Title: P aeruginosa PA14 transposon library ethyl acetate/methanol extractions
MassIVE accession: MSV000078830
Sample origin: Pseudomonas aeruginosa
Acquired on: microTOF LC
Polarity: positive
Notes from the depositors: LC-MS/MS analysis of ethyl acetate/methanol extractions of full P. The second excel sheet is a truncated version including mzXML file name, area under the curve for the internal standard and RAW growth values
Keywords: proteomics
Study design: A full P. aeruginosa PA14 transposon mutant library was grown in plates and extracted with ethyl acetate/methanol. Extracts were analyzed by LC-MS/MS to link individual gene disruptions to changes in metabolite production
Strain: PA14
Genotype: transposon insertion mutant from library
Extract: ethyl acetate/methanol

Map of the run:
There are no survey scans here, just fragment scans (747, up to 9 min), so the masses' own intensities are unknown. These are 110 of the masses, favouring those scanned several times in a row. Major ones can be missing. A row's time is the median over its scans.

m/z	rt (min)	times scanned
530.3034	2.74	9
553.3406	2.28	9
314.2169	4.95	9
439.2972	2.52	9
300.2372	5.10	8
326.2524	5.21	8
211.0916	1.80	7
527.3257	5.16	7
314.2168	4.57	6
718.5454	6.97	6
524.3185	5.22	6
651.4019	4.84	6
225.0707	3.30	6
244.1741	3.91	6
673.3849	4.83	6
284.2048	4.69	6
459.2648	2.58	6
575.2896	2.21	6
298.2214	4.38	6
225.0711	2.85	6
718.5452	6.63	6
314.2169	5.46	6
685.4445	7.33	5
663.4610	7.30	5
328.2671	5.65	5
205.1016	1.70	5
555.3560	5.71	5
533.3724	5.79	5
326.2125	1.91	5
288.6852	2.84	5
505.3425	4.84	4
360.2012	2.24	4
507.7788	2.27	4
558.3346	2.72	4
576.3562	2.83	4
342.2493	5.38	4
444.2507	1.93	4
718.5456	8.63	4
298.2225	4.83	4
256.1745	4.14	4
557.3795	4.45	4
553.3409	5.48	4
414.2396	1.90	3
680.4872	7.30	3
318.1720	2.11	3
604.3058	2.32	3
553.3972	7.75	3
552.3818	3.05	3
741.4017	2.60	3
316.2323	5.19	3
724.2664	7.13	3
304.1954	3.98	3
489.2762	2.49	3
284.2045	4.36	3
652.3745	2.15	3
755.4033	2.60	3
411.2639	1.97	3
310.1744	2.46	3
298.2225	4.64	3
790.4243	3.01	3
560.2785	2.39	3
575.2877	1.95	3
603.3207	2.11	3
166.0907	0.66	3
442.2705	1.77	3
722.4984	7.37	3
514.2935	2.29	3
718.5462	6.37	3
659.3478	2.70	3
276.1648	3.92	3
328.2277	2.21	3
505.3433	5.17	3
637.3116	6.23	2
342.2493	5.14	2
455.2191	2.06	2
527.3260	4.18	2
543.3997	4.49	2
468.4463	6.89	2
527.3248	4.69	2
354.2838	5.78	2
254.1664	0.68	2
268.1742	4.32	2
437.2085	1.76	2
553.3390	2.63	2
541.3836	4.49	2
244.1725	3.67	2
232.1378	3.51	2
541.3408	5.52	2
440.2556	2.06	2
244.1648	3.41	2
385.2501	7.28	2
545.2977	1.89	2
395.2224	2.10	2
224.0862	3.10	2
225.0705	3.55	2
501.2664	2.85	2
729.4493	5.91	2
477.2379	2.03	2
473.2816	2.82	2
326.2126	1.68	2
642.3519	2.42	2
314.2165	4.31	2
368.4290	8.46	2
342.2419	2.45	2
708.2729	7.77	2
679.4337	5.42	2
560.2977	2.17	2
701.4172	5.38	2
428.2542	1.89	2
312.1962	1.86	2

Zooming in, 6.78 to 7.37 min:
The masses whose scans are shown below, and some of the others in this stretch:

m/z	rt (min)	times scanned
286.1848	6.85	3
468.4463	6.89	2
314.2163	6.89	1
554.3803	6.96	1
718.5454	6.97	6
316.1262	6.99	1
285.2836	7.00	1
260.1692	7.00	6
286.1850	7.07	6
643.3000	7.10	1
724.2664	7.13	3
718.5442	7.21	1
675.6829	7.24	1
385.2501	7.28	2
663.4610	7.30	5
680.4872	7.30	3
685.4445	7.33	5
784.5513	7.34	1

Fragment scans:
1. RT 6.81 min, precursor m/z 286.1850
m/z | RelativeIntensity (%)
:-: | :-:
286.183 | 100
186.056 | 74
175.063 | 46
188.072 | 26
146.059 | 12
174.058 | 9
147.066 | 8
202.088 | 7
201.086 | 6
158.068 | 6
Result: Reads as calcium adduct ion (CaC17H28N+). (p = 0.81)

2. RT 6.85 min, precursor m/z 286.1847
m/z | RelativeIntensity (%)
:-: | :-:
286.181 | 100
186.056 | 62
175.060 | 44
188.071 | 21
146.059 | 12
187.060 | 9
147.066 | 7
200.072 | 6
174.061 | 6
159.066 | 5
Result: Reads as calcium adduct ion (CaC15H29NNa+). (p = 0.79)

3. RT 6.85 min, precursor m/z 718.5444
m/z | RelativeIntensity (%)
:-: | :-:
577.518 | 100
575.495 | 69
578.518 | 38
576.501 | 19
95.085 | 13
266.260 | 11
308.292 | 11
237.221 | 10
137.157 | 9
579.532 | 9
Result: Probably PE 34:1, C39H76NO8P, as [M+H]+. (p = 0.71).
Peak assignments: m/z 577.518 C37H69O4+ (loss of C2H8NO4P) | m/z 576.501 C36H66NO4+ | m/z 308.292 C20H38NO+ | m/z 237.221 C16H29O+ | m/z 95.085 C7H11+

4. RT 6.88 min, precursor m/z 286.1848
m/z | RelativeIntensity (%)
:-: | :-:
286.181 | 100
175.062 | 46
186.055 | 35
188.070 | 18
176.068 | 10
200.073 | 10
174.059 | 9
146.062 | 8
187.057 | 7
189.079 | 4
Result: Reads as calcium adduct ion (CaC15H29NNa+). This scan alone may not settle the call. (p = 0.77)

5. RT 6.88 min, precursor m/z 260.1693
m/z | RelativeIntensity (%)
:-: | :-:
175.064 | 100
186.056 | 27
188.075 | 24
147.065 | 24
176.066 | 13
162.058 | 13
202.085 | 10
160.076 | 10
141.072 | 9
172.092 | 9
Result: Reads as calcium adduct ion (CaC15H26N+). This scan alone may not settle the call. (p = 0.69)

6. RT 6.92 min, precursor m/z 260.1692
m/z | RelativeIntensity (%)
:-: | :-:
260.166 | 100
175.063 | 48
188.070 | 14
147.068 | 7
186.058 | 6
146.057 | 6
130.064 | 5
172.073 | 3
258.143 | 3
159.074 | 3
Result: Likely formula C16H21NO2 ([M+H]+, ion C16H22NO2+). (p = 0.75).
Structure candidates for C16H21NO2 [M+H]+, most likely first: 0.25 2-heptyl-3-hydroxy-4(1H)-Quinolone, CCCCCCCc1nc2ccccc2c(O)c1O | 0.75 not listed
Peak assignments: m/z 260.166 C16H22NO2+ (precursor) | m/z 188.070 C11H10NO2+ (loss of C5H12) | m/z 130.064 C9H8N+ (loss of C7H14O2)

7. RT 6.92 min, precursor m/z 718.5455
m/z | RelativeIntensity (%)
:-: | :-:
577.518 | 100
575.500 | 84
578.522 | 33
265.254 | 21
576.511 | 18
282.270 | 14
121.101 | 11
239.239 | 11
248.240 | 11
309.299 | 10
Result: Likely formula C39H76NO8P ([M+H]+, ion C39H77NO8P+). This scan alone may not settle the call. (p = 0.78).
Peak assignments: m/z 577.518 C37H69O4+ (loss of C2H8NO4P) | m/z 576.511 C33H71NO4P+ (loss of C6H6O4) | m/z 265.254 C18H33O+ | m/z 239.239 C16H31O+ | m/z 121.101 C9H13+

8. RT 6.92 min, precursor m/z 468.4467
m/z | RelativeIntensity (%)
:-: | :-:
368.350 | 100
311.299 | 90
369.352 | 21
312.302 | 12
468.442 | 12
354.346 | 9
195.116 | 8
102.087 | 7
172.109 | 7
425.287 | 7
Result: Tentative composition C29H58NO3+. This scan alone may not settle the call.

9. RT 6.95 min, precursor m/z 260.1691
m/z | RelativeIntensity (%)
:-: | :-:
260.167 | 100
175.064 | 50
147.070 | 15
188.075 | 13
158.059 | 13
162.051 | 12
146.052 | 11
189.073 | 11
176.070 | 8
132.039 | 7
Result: Reads as calcium adduct ion (CaC15H26N+). This scan alone may not settle the call. (p = 0.67)

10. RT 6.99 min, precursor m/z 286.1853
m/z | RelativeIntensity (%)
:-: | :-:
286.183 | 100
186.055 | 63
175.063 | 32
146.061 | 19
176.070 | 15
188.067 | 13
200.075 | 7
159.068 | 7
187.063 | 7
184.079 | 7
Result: Likely formula C18H23NO2 ([M+H]+, ion C18H24NO2+). (p = 0.74).
Structure candidates for C18H23NO2 [M+H]+, most likely first: 0.18 1-hydroxy-2-(non-1-en-1-yl)quinolin-4-one, CCCCCCCC=Cc1cc(=O)c2ccccc2n1O | 0.82 not listed
Peak assignments: m/z 286.183 C18H24NO2+ (precursor) | m/z 186.055 C11H8NO2+ (loss of C7H16) | m/z 176.070 C10H10NO2+ (loss of C8H14) | m/z 146.061 C9H8NO+ (loss of C9H16O)

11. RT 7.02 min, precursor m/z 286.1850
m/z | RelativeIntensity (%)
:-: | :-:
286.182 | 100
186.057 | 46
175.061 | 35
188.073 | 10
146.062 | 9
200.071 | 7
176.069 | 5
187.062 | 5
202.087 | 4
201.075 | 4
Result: Reads as calcium adduct ion (CaC15H29NNa+). (p = 0.79)

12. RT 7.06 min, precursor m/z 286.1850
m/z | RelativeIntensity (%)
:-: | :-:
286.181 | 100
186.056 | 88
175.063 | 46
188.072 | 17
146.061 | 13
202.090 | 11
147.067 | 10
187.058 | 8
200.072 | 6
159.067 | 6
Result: Reads as calcium adduct ion (CaC15H29NNa+). (p = 0.79)

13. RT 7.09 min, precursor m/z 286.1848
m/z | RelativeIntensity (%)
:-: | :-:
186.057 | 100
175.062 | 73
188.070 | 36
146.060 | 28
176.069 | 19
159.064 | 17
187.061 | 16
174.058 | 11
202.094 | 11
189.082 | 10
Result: Reads as calcium adduct ion (CaC15H29NNa+). (p = 0.79)

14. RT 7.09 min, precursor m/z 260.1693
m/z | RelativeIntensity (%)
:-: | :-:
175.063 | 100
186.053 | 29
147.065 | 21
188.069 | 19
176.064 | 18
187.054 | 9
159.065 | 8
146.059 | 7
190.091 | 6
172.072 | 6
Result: Reads as calcium adduct ion (CaC15H26N+). This scan alone may not settle the call. (p = 0.70)

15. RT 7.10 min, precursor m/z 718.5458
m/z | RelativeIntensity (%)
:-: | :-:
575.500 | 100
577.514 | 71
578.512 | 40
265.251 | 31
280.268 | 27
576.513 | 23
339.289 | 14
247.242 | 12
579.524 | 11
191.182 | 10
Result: Composition C39H77NO8P+; not identified further. (p = 0.90). Class: Glycerophospholipids. This scan alone may not settle the call.
Peak assignments: m/z 576.513 C33H71NO4P+ (loss of C6H6O4) | m/z 339.289 C21H39O3+ | m/z 265.251 C18H33O+ | m/z 247.242 C18H31+

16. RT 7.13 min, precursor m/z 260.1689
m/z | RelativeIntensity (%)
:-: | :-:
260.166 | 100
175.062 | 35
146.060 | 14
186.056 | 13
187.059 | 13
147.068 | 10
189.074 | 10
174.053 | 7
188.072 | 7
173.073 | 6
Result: Likely formula C16H21NO2 ([M+H]+, ion C16H22NO2+). (p = 0.75).
Structure candidates for C16H21NO2 [M+H]+, most likely first: 0.29 2-heptyl-3-hydroxy-4(1H)-Quinolone, CCCCCCCc1nc2ccccc2c(O)c1O | 0.71 not listed
Peak assignments: m/z 260.166 C16H22NO2+ (precursor) | m/z 188.072 C11H10NO2+ (loss of C5H12) | m/z 146.060 C9H8NO+ (loss of C7H14O)

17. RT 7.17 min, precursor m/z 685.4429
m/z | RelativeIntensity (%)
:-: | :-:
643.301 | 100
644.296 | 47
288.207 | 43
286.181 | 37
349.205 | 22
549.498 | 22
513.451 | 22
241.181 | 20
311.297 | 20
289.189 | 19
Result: Tentative composition C42H63NaO4P+. Another ion of the same compound would help confirm this.

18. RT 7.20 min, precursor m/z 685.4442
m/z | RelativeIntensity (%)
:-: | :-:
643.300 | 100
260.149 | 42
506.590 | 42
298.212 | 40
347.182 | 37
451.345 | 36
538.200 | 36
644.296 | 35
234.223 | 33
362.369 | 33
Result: Tentative composition C42H63NaO4P+. Another ion of the same compound would help confirm this.

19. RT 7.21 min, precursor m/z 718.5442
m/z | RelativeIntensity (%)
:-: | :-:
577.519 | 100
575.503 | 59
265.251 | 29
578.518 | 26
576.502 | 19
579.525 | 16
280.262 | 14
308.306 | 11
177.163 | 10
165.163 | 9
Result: Likely formula C39H76NO8P ([M+H]+, ion C39H77NO8P+). (p = 0.76). Class: Glycerophospholipids.
Peak assignments: m/z 577.519 C37H69O4+ (loss of C2H8NO4P) | m/z 576.502 C36H66NO4+ | m/z 575.503 C37H67O4+ | m/z 280.262 C18H34NO+ | m/z 265.251 C18H33O+ | m/z 177.163 C13H21+ | m/z 165.163 C12H21+

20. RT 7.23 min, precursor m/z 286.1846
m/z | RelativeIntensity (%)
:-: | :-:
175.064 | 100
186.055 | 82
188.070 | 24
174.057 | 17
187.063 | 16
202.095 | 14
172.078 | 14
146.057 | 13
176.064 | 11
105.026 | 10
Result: Reads as calcium adduct ion (CaC15H29NNa+). This scan alone may not settle the call. (p = 0.59)

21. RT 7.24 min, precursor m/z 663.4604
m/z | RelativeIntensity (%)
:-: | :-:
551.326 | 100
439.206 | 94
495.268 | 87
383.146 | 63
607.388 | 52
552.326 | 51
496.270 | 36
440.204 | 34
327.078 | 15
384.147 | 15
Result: Tentative composition C42H64O4P+. This scan alone may not settle the call. (p = 0.75).
Structure candidates for C42H63O4P [M+H]+, most likely first: 0.27 Tris(2,4-di-tert-butylphenyl)phosphate, CC(C)(C)c1ccc(OP(=O)(Oc2ccc(C(C)(C)C)cc2C(C)(C)C)Oc2ccc(C(C)(C)C)cc2C(C)(C)C)c(C(C)(C)C)c1 | 0.03 tris(2,6-ditert-butylphenyl) phosphate, CC(C)(C)c1cccc(C(C)(C)C)c1OP(=O)(Oc1c(C(C)(C)C)cccc1C(C)(C)C)Oc1c(C(C)(C)C)cccc1C(C)(C)C | 0.03 tris(2,5-ditert-butylphenyl) phosphate, CC(C)(C)c1ccc(C(C)(C)C)c(OP(=O)(Oc2cc(C(C)(C)C)ccc2C(C)(C)C)Oc2cc(C(C)(C)C)ccc2C(C)(C)C)c1 | 0.67 not listed
Peak assignments: m/z 607.388 C38H56O4P+ (loss of C4H8) | m/z 551.326 C34H48O4P+ (loss of C8H16) | m/z 495.268 C30H40O4P+ (loss of C12H24) | m/z 439.206 C26H32O4P+

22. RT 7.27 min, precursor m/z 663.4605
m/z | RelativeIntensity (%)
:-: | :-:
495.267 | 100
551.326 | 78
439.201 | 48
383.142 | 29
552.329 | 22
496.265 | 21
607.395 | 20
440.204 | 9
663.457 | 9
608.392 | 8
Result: Tentative composition C42H64O4P+. This scan alone may not settle the call. (p = 0.83).
Structure candidates for C42H63O4P [M+H]+, most likely first: 0.15 Tris(2,4-di-tert-butylphenyl)phosphate, CC(C)(C)c1ccc(OP(=O)(Oc2ccc(C(C)(C)C)cc2C(C)(C)C)Oc2ccc(C(C)(C)C)cc2C(C)(C)C)c(C(C)(C)C)c1 | 0.85 not listed
Peak assignments: m/z 663.457 C42H64O4P+ (precursor) | m/z 607.395 C38H56O4P+ (loss of C4H8) | m/z 551.326 C34H48O4P+ (loss of C8H16) | m/z 495.267 C30H40O4P+ (loss of C12H24) | m/z 439.201 C26H32O4P+ | m/z 383.142 C22H24O4P+

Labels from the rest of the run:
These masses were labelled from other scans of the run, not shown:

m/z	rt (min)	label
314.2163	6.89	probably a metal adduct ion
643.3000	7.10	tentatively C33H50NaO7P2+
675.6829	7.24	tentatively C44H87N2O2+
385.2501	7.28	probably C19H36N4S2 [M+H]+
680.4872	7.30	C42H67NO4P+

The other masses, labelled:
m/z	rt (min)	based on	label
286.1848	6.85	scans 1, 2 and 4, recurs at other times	probably a calcium adduct ion (perhaps background, or a peak's tail)
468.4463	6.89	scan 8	tentatively C29H58NO3+
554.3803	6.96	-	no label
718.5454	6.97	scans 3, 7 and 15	likely PE 34:1, C39H76NO8P [M+H]+
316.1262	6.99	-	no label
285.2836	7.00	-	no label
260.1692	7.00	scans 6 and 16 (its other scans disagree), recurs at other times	probably C16H21NO2 [M+H]+ (perhaps background, or a peak's tail)
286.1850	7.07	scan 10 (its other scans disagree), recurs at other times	probably C18H23NO2 [M+H]+ (perhaps background, or a peak's tail)
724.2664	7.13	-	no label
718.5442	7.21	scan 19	probably C39H76NO8P [M+H]+
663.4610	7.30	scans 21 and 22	tentatively C42H64O4P+
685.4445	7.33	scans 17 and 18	tentatively C42H63NaO4P+
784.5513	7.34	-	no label